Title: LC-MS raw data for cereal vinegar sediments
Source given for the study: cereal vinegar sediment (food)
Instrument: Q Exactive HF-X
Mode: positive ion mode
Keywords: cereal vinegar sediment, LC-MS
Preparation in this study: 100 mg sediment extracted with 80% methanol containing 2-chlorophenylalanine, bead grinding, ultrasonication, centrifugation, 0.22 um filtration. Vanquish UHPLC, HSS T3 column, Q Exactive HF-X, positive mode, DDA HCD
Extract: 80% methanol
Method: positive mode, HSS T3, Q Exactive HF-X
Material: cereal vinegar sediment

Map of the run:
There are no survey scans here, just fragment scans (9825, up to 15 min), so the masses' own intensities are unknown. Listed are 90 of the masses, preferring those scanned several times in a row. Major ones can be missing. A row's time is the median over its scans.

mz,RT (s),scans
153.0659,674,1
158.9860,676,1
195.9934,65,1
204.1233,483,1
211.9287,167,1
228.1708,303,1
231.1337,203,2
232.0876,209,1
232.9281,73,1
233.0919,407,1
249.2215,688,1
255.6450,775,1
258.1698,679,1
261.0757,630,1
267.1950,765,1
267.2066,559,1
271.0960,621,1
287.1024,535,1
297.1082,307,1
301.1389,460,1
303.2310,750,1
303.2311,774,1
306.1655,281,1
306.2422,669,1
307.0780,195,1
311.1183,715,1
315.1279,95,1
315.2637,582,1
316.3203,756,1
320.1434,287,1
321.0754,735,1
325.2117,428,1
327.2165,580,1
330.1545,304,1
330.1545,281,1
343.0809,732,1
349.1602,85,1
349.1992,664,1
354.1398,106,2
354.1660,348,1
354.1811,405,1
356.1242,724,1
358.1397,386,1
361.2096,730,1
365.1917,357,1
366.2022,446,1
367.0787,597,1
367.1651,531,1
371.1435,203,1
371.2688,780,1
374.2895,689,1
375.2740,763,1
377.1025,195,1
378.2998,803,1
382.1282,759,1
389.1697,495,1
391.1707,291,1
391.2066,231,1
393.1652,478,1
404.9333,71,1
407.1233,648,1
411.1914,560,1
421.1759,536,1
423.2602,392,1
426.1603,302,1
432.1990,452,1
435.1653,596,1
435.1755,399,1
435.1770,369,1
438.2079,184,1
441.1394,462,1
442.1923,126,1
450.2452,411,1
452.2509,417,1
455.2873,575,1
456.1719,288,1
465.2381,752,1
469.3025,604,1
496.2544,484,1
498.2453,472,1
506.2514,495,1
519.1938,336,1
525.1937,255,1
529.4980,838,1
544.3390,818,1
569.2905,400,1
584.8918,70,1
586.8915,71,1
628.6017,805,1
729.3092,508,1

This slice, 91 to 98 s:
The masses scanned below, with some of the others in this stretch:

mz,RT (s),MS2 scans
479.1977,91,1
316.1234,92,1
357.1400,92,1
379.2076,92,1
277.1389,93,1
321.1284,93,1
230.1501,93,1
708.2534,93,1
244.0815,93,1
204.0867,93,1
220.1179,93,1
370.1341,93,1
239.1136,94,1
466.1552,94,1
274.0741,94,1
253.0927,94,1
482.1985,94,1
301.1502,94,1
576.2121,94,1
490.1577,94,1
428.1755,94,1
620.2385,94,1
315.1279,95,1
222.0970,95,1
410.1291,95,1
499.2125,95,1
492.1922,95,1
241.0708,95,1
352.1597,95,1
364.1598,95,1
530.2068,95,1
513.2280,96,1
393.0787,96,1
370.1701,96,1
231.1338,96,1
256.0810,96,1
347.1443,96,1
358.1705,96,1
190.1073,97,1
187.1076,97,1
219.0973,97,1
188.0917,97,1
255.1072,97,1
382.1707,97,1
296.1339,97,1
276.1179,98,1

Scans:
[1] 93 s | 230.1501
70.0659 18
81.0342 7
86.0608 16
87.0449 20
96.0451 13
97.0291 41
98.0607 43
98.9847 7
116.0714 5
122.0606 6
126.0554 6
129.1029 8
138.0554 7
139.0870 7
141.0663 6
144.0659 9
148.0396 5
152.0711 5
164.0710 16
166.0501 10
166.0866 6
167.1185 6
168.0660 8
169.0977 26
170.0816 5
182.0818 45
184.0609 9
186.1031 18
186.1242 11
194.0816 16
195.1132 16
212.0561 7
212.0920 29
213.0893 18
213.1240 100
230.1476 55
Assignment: Tentative composition C10H20N3O3+.
Peak assignments:
70.0659: C4H8N+
81.0342: C5H5O+
86.0608: C4H8NO+
87.0449: C4H7O2+
96.0451: C5H6NO+
97.0291: C5H5O2+
98.0607: C5H8NO+
116.0714: C5H10NO2+
122.0606: C7H8NO+
126.0554: C6H8NO2+
129.1029: C6H13N2O+
138.0554: C7H8NO2+
139.0870: C7H11N2O+ (C3H9NO2 lost)
141.0663: C6H9N2O2+ (C4H11NO lost)
144.0659: C6H10NO3+ (C4H10N2 lost)
152.0711: C8H10NO2+
166.0866: C9H12NO2+
167.1185: C9H15N2O+ (CH5NO2 lost)
169.0977: C8H13N2O2+ (C2H7NO lost)
170.0816: C8H12NO3+ (C2H8N2 lost)
186.1242: C8H16N3O2+ (C2H4O lost)
195.1132: C10H15N2O2+ (H2O + NH3 lost)
213.1240: C10H17N2O3+ (NH3 lost)

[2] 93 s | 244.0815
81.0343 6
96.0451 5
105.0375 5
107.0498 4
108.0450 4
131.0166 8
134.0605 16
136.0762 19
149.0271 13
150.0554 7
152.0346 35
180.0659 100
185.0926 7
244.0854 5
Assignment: Likely formula C10H13NO6 ([M+H]+, ion C10H14NO6+).
Peak assignments:
81.0343: C5H5O+
96.0451: C5H6NO+
107.0498: C7H7O+
108.0450: C6H6NO+
134.0605: C8H8NO+
136.0762: C8H10NO+
150.0554: C8H8NO2+ (C2H6O4 lost)
152.0346: C7H6NO3+ (C3H8O3 lost)
180.0659: C9H10NO3+ (CH2O2 + H2O lost)
244.0854: C10H14NO6+ precursor

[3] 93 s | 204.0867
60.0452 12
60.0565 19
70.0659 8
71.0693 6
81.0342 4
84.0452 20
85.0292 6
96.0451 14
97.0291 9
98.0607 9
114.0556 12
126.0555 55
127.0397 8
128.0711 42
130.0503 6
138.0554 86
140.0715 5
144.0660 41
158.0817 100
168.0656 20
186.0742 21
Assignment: Ion formula C8H14NO5+; adduct and structure open.
Peak assignments:
60.0452: C2H6NO+
70.0659: C4H8N+
81.0342: C5H5O+
84.0452: C4H6NO+
85.0292: C4H5O2+
96.0451: C5H6NO+
97.0291: C5H5O2+
98.0607: C5H8NO+
114.0556: C5H8NO2+ (C3H6O3 lost)
126.0555: C6H8NO2+ (C2H6O3 lost)
127.0397: C6H7O3+ (C2H7NO2 lost)
128.0711: C6H10NO2+ (C2H4O3 lost)
130.0503: C5H8NO3+ (C3H6O2 lost)
138.0554: C7H8NO2+
140.0715: C7H10NO2+ (CH2O2 + H2O lost)
144.0660: C6H10NO3+ (C2H4O2 lost)
158.0817: C7H12NO3+ (CH2O2 lost)
168.0656: C8H10NO3+ (2 H2O lost)

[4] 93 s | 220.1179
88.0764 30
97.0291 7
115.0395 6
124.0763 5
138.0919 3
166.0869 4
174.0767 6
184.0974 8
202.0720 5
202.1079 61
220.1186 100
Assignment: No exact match. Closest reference: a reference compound, CCNC(C=O)C(O)C(O)C(O)CO ([M+H]+ 208.1179), shifted by +12.0000 (+C). (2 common, 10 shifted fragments) Ion C9H18NO5+, neutral C9H17NO5. The formula is firmer than the structure.
Peak assignments:
88.0764: C4H10NO+
97.0291: C5H5O2+
124.0763: C7H10NO+
138.0919: C8H12NO+
166.0869: C9H12NO2+ (3 H2O lost)
184.0974: C9H14NO3+ (2 H2O lost)
202.1079: C9H16NO4+ (H2O lost)
220.1186: C9H18NO5+ precursor

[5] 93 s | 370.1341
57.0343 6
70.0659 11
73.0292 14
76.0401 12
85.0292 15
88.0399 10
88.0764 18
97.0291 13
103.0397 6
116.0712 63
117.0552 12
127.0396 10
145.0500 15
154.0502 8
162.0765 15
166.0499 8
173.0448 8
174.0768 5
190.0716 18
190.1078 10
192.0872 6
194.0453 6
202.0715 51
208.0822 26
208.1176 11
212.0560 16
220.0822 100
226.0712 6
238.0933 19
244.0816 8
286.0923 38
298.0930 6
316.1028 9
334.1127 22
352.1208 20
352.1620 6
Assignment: Likely formula C13H23NO11 ([M+H]+, ion C13H24NO11+).
Peak assignments:
57.0343: C3H5O+
70.0659: C4H8N+
73.0292: C3H5O2+
76.0401: C2H6NO2+
85.0292: C4H5O2+
88.0399: C3H6NO2+
88.0764: C4H10NO+
97.0291: C5H5O2+
103.0397: C4H7O3+
116.0712: C5H10NO2+
117.0552: C5H9O3+
127.0396: C6H7O3+
145.0500: C6H9O4+
154.0502: C7H8NO3+
162.0765: C6H12NO4+
166.0499: C8H8NO3+
173.0448: C7H9O5+
174.0768: C7H12NO4+
190.0716: C7H12NO5+
190.1078: C8H16NO4+
192.0872: C7H14NO5+
194.0453: C9H8NO4+
202.0715: C8H12NO5+
208.0822: C7H14NO6+
220.0822: C8H14NO6+
226.0712: C10H12NO5+
238.0933: C8H16NO7+
286.0923: C12H16NO7+
298.0930: C13H16NO7+
316.1028: C13H18NO8+ (3 H2O lost)

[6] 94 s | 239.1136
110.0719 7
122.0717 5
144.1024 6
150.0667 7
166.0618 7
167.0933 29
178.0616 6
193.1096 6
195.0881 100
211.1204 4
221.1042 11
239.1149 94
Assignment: Likely formula C10H14N4O3 ([M+H]+, ion C10H15N4O3+). Class: Carboxylic acids and derivatives.
Structure candidates for C10H14N4O3 [M+H]+, most likely first:
CC(O)C1NC(=O)C(Cc2cnc[nH]2)NC1=O (in silico) (0.16)
other (0.84)
Peak assignments:
110.0719: C5H8N3+
122.0717: C6H8N3+
144.1024: C7H14NO2+ (C3HN3O lost)
150.0667: C7H8N3O+ (C3H7NO2 lost)
166.0618: C7H8N3O2+ (C3H7NO lost)
167.0933: C7H11N4O+ (C3H4O2 lost)
178.0616: C8H8N3O2+ (C2H7NO lost)
193.1096: C9H13N4O+ (CH2O2 lost)
195.0881: C8H11N4O2+ (C2H4O lost)
211.1204: C9H15N4O2+ (CO lost)
221.1042: C10H13N4O2+ (H2O lost)
239.1149: C10H15N4O3+ precursor

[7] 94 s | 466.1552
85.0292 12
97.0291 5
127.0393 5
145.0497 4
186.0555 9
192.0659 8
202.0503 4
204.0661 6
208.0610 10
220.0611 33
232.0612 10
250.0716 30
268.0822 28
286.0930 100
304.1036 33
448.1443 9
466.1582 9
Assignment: Ion formula C18H28NO13+; adduct and structure open. Class: Organooxygen compounds.
Peak assignments:
85.0292: C4H5O2+
97.0291: C5H5O2+
127.0393: C6H7O3+
145.0497: C6H9O4+
186.0555: C11H8NO2+
192.0659: C10H10NO3+
202.0503: C11H8NO3+
204.0661: C11H10NO3+
208.0610: C10H10NO4+
220.0611: C11H10NO4+
232.0612: C12H10NO4+
250.0716: C12H12NO5+
268.0822: C12H14NO6+
286.0930: C12H16NO7+
304.1036: C12H18NO8+
466.1582: C18H28NO13+ precursor

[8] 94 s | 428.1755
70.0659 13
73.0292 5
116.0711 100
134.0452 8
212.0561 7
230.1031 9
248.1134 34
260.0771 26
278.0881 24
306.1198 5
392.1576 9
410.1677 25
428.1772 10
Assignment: Ion formula C16H30NO12+; adduct and structure open.
Peak assignments:
70.0659: C4H8N+
73.0292: C3H5O2+
116.0711: C5H10NO2+
134.0452: C4H8NO4+
212.0561: C9H10NO5+
230.1031: C10H16NO5+
248.1134: C10H18NO6+
278.0881: C10H16NO8+
306.1198: C12H20NO8+
392.1576: C16H26NO10+ (2 H2O lost)
410.1677: C16H28NO11+ (H2O lost)
428.1772: C16H30NO12+ precursor

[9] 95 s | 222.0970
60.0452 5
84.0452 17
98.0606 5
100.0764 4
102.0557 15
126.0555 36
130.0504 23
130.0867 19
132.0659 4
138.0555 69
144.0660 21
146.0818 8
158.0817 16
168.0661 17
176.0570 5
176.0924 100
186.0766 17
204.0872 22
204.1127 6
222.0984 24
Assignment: Likely formula C8H15NO6 ([M+H]+, ion C8H16NO6+).
Peak assignments:
60.0452: C2H6NO+
84.0452: C4H6NO+
98.0606: C5H8NO+
100.0764: C5H10NO+
102.0557: C4H8NO2+
126.0555: C6H8NO2+
130.0504: C5H8NO3+ (C3H8O3 lost)
130.0867: C6H12NO2+ (C2H4O4 lost)
132.0659: C5H10NO3+ (C3H6O3 lost)
138.0555: C7H8NO2+
144.0660: C6H10NO3+ (C2H6O3 lost)
146.0818: C6H12NO3+ (C2H4O3 lost)
158.0817: C7H12NO3+ (CH2O2 + H2O lost)
168.0661: C8H10NO3+ (3 H2O lost)
176.0570: C6H10NO5+ (C2H6O lost)
176.0924: C7H14NO4+ (CH2O2 lost)
186.0766: C8H12NO4+ (2 H2O lost)
204.0872: C8H14NO5+ (H2O lost)
222.0984: C8H16NO6+ precursor

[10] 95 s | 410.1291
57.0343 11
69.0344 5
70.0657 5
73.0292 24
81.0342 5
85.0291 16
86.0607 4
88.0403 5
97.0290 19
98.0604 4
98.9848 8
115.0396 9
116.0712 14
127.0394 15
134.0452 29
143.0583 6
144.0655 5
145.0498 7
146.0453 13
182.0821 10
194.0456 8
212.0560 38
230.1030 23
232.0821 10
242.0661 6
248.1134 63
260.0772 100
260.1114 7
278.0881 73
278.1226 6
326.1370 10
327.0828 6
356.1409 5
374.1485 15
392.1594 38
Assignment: Tentative composition C15H24NO12+.
Peak assignments:
57.0343: C3H5O+
69.0344: C4H5O+
70.0657: C4H8N+
73.0292: C3H5O2+
81.0342: C5H5O+
85.0291: C4H5O2+
86.0607: C4H8NO+
88.0403: C3H6NO2+
97.0290: C5H5O2+
98.0604: C5H8NO+
115.0396: C5H7O3+
116.0712: C5H10NO2+
127.0394: C6H7O3+
134.0452: C4H8NO4+
144.0655: C6H10NO3+
145.0498: C6H9O4+
146.0453: C5H8NO4+
182.0821: C9H12NO3+
194.0456: C9H8NO4+
212.0560: C9H10NO5+
230.1030: C10H16NO5+
232.0821: C9H14NO6+
242.0661: C10H12NO6+
248.1134: C10H18NO6+
260.0772: C10H14NO7+
278.0881: C10H16NO8+

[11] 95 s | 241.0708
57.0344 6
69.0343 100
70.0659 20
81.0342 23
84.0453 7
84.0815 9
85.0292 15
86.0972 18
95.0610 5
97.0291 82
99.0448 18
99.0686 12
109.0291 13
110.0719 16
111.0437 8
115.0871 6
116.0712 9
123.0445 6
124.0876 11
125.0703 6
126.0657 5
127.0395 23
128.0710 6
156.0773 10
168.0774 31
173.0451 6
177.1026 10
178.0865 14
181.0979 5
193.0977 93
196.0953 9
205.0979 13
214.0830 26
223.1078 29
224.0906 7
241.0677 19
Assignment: Precursor loses C5H8O4 to 109.0291. Fragments with one fitting formula: 168.0774 C7H10N3O2+, 127.0395 C6H7O3+, 123.0445 C7H7O2+, 110.0719 C5H8N3+, 109.0291 C6H5O2+, 99.0448 C5H7O2+, 97.0291 C5H5O2+, 95.0610 C5H7N2+, 85.0292 C4H5O2+, 84.0453 C4H6NO+, 81.0342 C5H5O+, 70.0659 C4H8N+, 69.0343 C4H5O+, 57.0344 C3H5O+. Possible markers: 110.0719 (histidine immonium), 70.0659 (proline immonium).

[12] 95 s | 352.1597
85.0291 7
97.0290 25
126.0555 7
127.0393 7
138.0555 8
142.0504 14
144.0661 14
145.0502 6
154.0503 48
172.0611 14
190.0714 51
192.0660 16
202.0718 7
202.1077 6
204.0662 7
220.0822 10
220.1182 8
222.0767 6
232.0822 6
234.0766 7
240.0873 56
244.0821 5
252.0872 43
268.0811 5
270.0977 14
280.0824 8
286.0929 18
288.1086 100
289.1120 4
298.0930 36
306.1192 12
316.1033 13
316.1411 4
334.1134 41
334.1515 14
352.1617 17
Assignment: Ion formula C14H26NO9+; adduct and structure open. Another ion of the same compound would help confirm this.
Peak assignments:
85.0291: C4H5O2+
97.0290: C5H5O2+
126.0555: C6H8NO2+
127.0393: C6H7O3+
138.0555: C7H8NO2+
142.0504: C6H8NO3+
144.0661: C6H10NO3+
145.0502: C6H9O4+
154.0503: C7H8NO3+
172.0611: C7H10NO4+
190.0714: C7H12NO5+
192.0660: C10H10NO3+
202.0718: C8H12NO5+
202.1077: C9H16NO4+
204.0662: C11H10NO3+
220.0822: C8H14NO6+
220.1182: C9H18NO5+
222.0767: C11H12NO4+
232.0822: C9H14NO6+
234.0766: C12H12NO4+
240.0873: C11H14NO5+
252.0872: C12H14NO5+
270.0977: C12H16NO6+
286.0929: C12H16NO7+
288.1086: C12H18NO7+
306.1192: C12H20NO8+ (C2H6O lost)
316.1411: C14H22NO7+ (2 H2O lost)
334.1515: C14H24NO8+ (H2O lost)
352.1617: C14H26NO9+ precursor

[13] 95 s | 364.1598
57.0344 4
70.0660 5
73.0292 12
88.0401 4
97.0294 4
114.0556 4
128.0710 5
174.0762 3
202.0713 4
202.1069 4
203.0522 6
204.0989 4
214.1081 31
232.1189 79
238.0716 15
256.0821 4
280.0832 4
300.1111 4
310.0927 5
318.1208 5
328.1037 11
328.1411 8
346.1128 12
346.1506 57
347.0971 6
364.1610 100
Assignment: Ion formula C15H26NO9+; adduct and structure open.
Peak assignments:
57.0344: C3H5O+
70.0660: C4H8N+
73.0292: C3H5O2+
88.0401: C3H6NO2+
97.0294: C5H5O2+
114.0556: C5H8NO2+
128.0710: C6H10NO2+
174.0762: C7H12NO4+
202.0713: C8H12NO5+
214.1081: C10H16NO4+
232.1189: C10H18NO5+
280.0832: C13H14NO6+
318.1208: C13H20NO8+ (C2H6O lost)
328.1411: C15H22NO7+ (2 H2O lost)
346.1506: C15H24NO8+ (H2O lost)
364.1610: C15H26NO9+ precursor

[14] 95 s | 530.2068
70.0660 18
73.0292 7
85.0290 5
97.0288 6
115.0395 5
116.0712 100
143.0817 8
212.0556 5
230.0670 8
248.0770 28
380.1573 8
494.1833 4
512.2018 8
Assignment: Fragments with one fitting formula: 143.0817 C6H11N2O2+, 116.0712 C5H10NO2+, 115.0395 C5H7O3+, 97.0288 C5H5O2+, 73.0292 C3H5O2+, 70.0660 C4H8N+. Possible markers: 70.0660 (proline immonium). Candidate ion formulas, none certain: C25H32N5O6S+, score 0.09.

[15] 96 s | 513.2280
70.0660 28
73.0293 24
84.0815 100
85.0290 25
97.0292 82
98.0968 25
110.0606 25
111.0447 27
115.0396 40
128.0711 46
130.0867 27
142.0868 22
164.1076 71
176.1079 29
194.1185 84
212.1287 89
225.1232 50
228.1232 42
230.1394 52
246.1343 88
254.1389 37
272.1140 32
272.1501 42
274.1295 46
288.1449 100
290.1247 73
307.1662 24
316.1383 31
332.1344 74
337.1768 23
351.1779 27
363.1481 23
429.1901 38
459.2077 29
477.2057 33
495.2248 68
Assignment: Precursor loses C6H10O5 to 351.1779. Fragments with one fitting formula: 164.1076 C10H14NO+, 142.0868 C7H12NO2+, 130.0867 C6H12NO2+, 128.0711 C6H10NO2+, 115.0396 C5H7O3+, 111.0447 C6H7O2+, 110.0606 C6H8NO+, 98.0968 C6H12N+, 97.0292 C5H5O2+, 85.0290 C4H5O2+, 84.0815 C5H10N+, 73.0293 C3H5O2+, 70.0660 C4H8N+. Possible markers: 84.0815 (lysine or pipecolate immonium), 70.0660 (proline immonium). Candidate ion formulas, none certain: C20H37N2O13+, score 0.24.

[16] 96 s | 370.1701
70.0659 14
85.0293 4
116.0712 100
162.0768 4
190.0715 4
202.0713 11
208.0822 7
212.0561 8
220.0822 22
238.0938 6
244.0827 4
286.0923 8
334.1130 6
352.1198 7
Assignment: Ion formula C14H28NO10+; adduct and structure open.
Peak assignments:
70.0659: C4H8N+
85.0293: C4H5O2+
116.0712: C5H10NO2+
162.0768: C6H12NO4+
190.0715: C7H12NO5+
202.0713: C8H12NO5+
208.0822: C7H14NO6+
220.0822: C8H14NO6+
238.0938: C8H16NO7+
286.0923: C12H16NO7+

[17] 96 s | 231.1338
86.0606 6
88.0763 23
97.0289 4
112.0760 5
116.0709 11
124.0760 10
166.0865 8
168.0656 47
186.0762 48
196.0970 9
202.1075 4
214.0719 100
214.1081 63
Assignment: Tentative composition C10H19N2O4+.
Peak assignments:
86.0606: C4H8NO+
88.0763: C4H10NO+
97.0289: C5H5O2+
112.0760: C6H10NO+
116.0709: C5H10NO2+
124.0760: C7H10NO+
166.0865: C9H12NO2+
168.0656: C8H10NO3+
186.0762: C8H12NO4+ (C2H7N lost)
196.0970: C10H14NO3+ (H2O + NH3 lost)
202.1075: C9H16NO4+ (CH3N lost)
214.1081: C10H16NO4+ (NH3 lost)

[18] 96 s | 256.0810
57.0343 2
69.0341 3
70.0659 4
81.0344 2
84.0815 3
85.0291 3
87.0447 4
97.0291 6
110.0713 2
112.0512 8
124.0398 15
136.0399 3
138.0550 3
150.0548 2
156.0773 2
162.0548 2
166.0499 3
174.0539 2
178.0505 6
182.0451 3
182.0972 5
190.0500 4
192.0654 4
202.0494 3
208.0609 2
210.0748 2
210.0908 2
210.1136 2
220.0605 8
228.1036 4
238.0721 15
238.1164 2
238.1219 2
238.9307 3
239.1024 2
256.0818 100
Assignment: Tentative composition C11H14NO6+.
Peak assignments:
57.0343: C3H5O+
69.0341: C4H5O+
70.0659: C4H8N+
81.0344: C5H5O+
84.0815: C5H10N+
85.0291: C4H5O2+
87.0447: C4H7O2+
97.0291: C5H5O2+
124.0398: C6H6NO2+
136.0399: C7H6NO2+
138.0550: C7H8NO2+
150.0548: C8H8NO2+
162.0548: C9H8NO2+ (C2H6O4 lost)
166.0499: C8H8NO3+ (C3H6O3 lost)
178.0505: C9H8NO3+ (C2H6O3 lost)
182.0451: C8H8NO4+ (C3H6O2 lost)
190.0500: C10H8NO3+
208.0609: C10H10NO4+ (CH4O2 lost)
220.0605: C11H10NO4+ (2 H2O lost)
238.0721: C11H12NO5+ (H2O lost)
256.0818: C11H14NO6+ precursor

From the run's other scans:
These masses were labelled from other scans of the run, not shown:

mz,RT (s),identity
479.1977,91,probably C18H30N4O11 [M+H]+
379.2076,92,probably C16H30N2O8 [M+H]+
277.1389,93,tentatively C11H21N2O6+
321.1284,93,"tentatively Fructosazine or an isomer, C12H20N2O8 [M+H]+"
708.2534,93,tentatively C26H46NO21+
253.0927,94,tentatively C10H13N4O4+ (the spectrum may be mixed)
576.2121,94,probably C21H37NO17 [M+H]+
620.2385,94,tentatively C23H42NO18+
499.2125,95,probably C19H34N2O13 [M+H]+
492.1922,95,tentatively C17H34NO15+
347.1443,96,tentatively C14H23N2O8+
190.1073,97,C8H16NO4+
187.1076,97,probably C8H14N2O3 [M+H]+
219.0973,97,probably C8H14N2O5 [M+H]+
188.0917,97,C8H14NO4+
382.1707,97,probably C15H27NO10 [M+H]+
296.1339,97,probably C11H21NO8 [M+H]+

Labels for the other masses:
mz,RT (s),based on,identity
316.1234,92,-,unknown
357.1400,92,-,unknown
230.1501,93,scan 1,tentatively C10H20N3O3+
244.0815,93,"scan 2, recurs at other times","probably C10H13NO6 [M+H]+ (perhaps background, or a peak's tail)"
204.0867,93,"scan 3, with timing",probably [M+H-H2O]+ of the molecule that gives 222.0970 (C8H15NO6)
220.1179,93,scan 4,probably C9H17NO5 [M+H]+
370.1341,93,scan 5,probably C13H23NO11 [M+H]+
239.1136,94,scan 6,probably C10H14N4O3 [M+H]+
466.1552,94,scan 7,C18H28NO13+
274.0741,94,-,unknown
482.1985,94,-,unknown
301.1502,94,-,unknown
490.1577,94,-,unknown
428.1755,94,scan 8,C16H30NO12+
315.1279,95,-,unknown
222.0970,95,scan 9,probably C8H15NO6 [M+H]+
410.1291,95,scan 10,tentatively C15H24NO12+
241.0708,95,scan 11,unknown
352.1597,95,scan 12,probably C14H26NO9+
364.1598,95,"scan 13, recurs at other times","C15H26NO9+ (perhaps background, or a peak's tail)"
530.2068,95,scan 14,unknown
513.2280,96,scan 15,unknown
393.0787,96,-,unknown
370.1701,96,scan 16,C14H28NO10+
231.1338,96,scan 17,tentatively C10H19N2O4+
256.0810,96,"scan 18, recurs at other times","tentatively C11H14NO6+ (perhaps background, or a peak's tail)"
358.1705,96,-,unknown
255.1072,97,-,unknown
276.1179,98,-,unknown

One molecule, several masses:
- At 95 s, 2 masses probably come from one molecule, C8H15NO6: 222.0970 [M+H]+ and 204.0867 [M+H-H2O]+.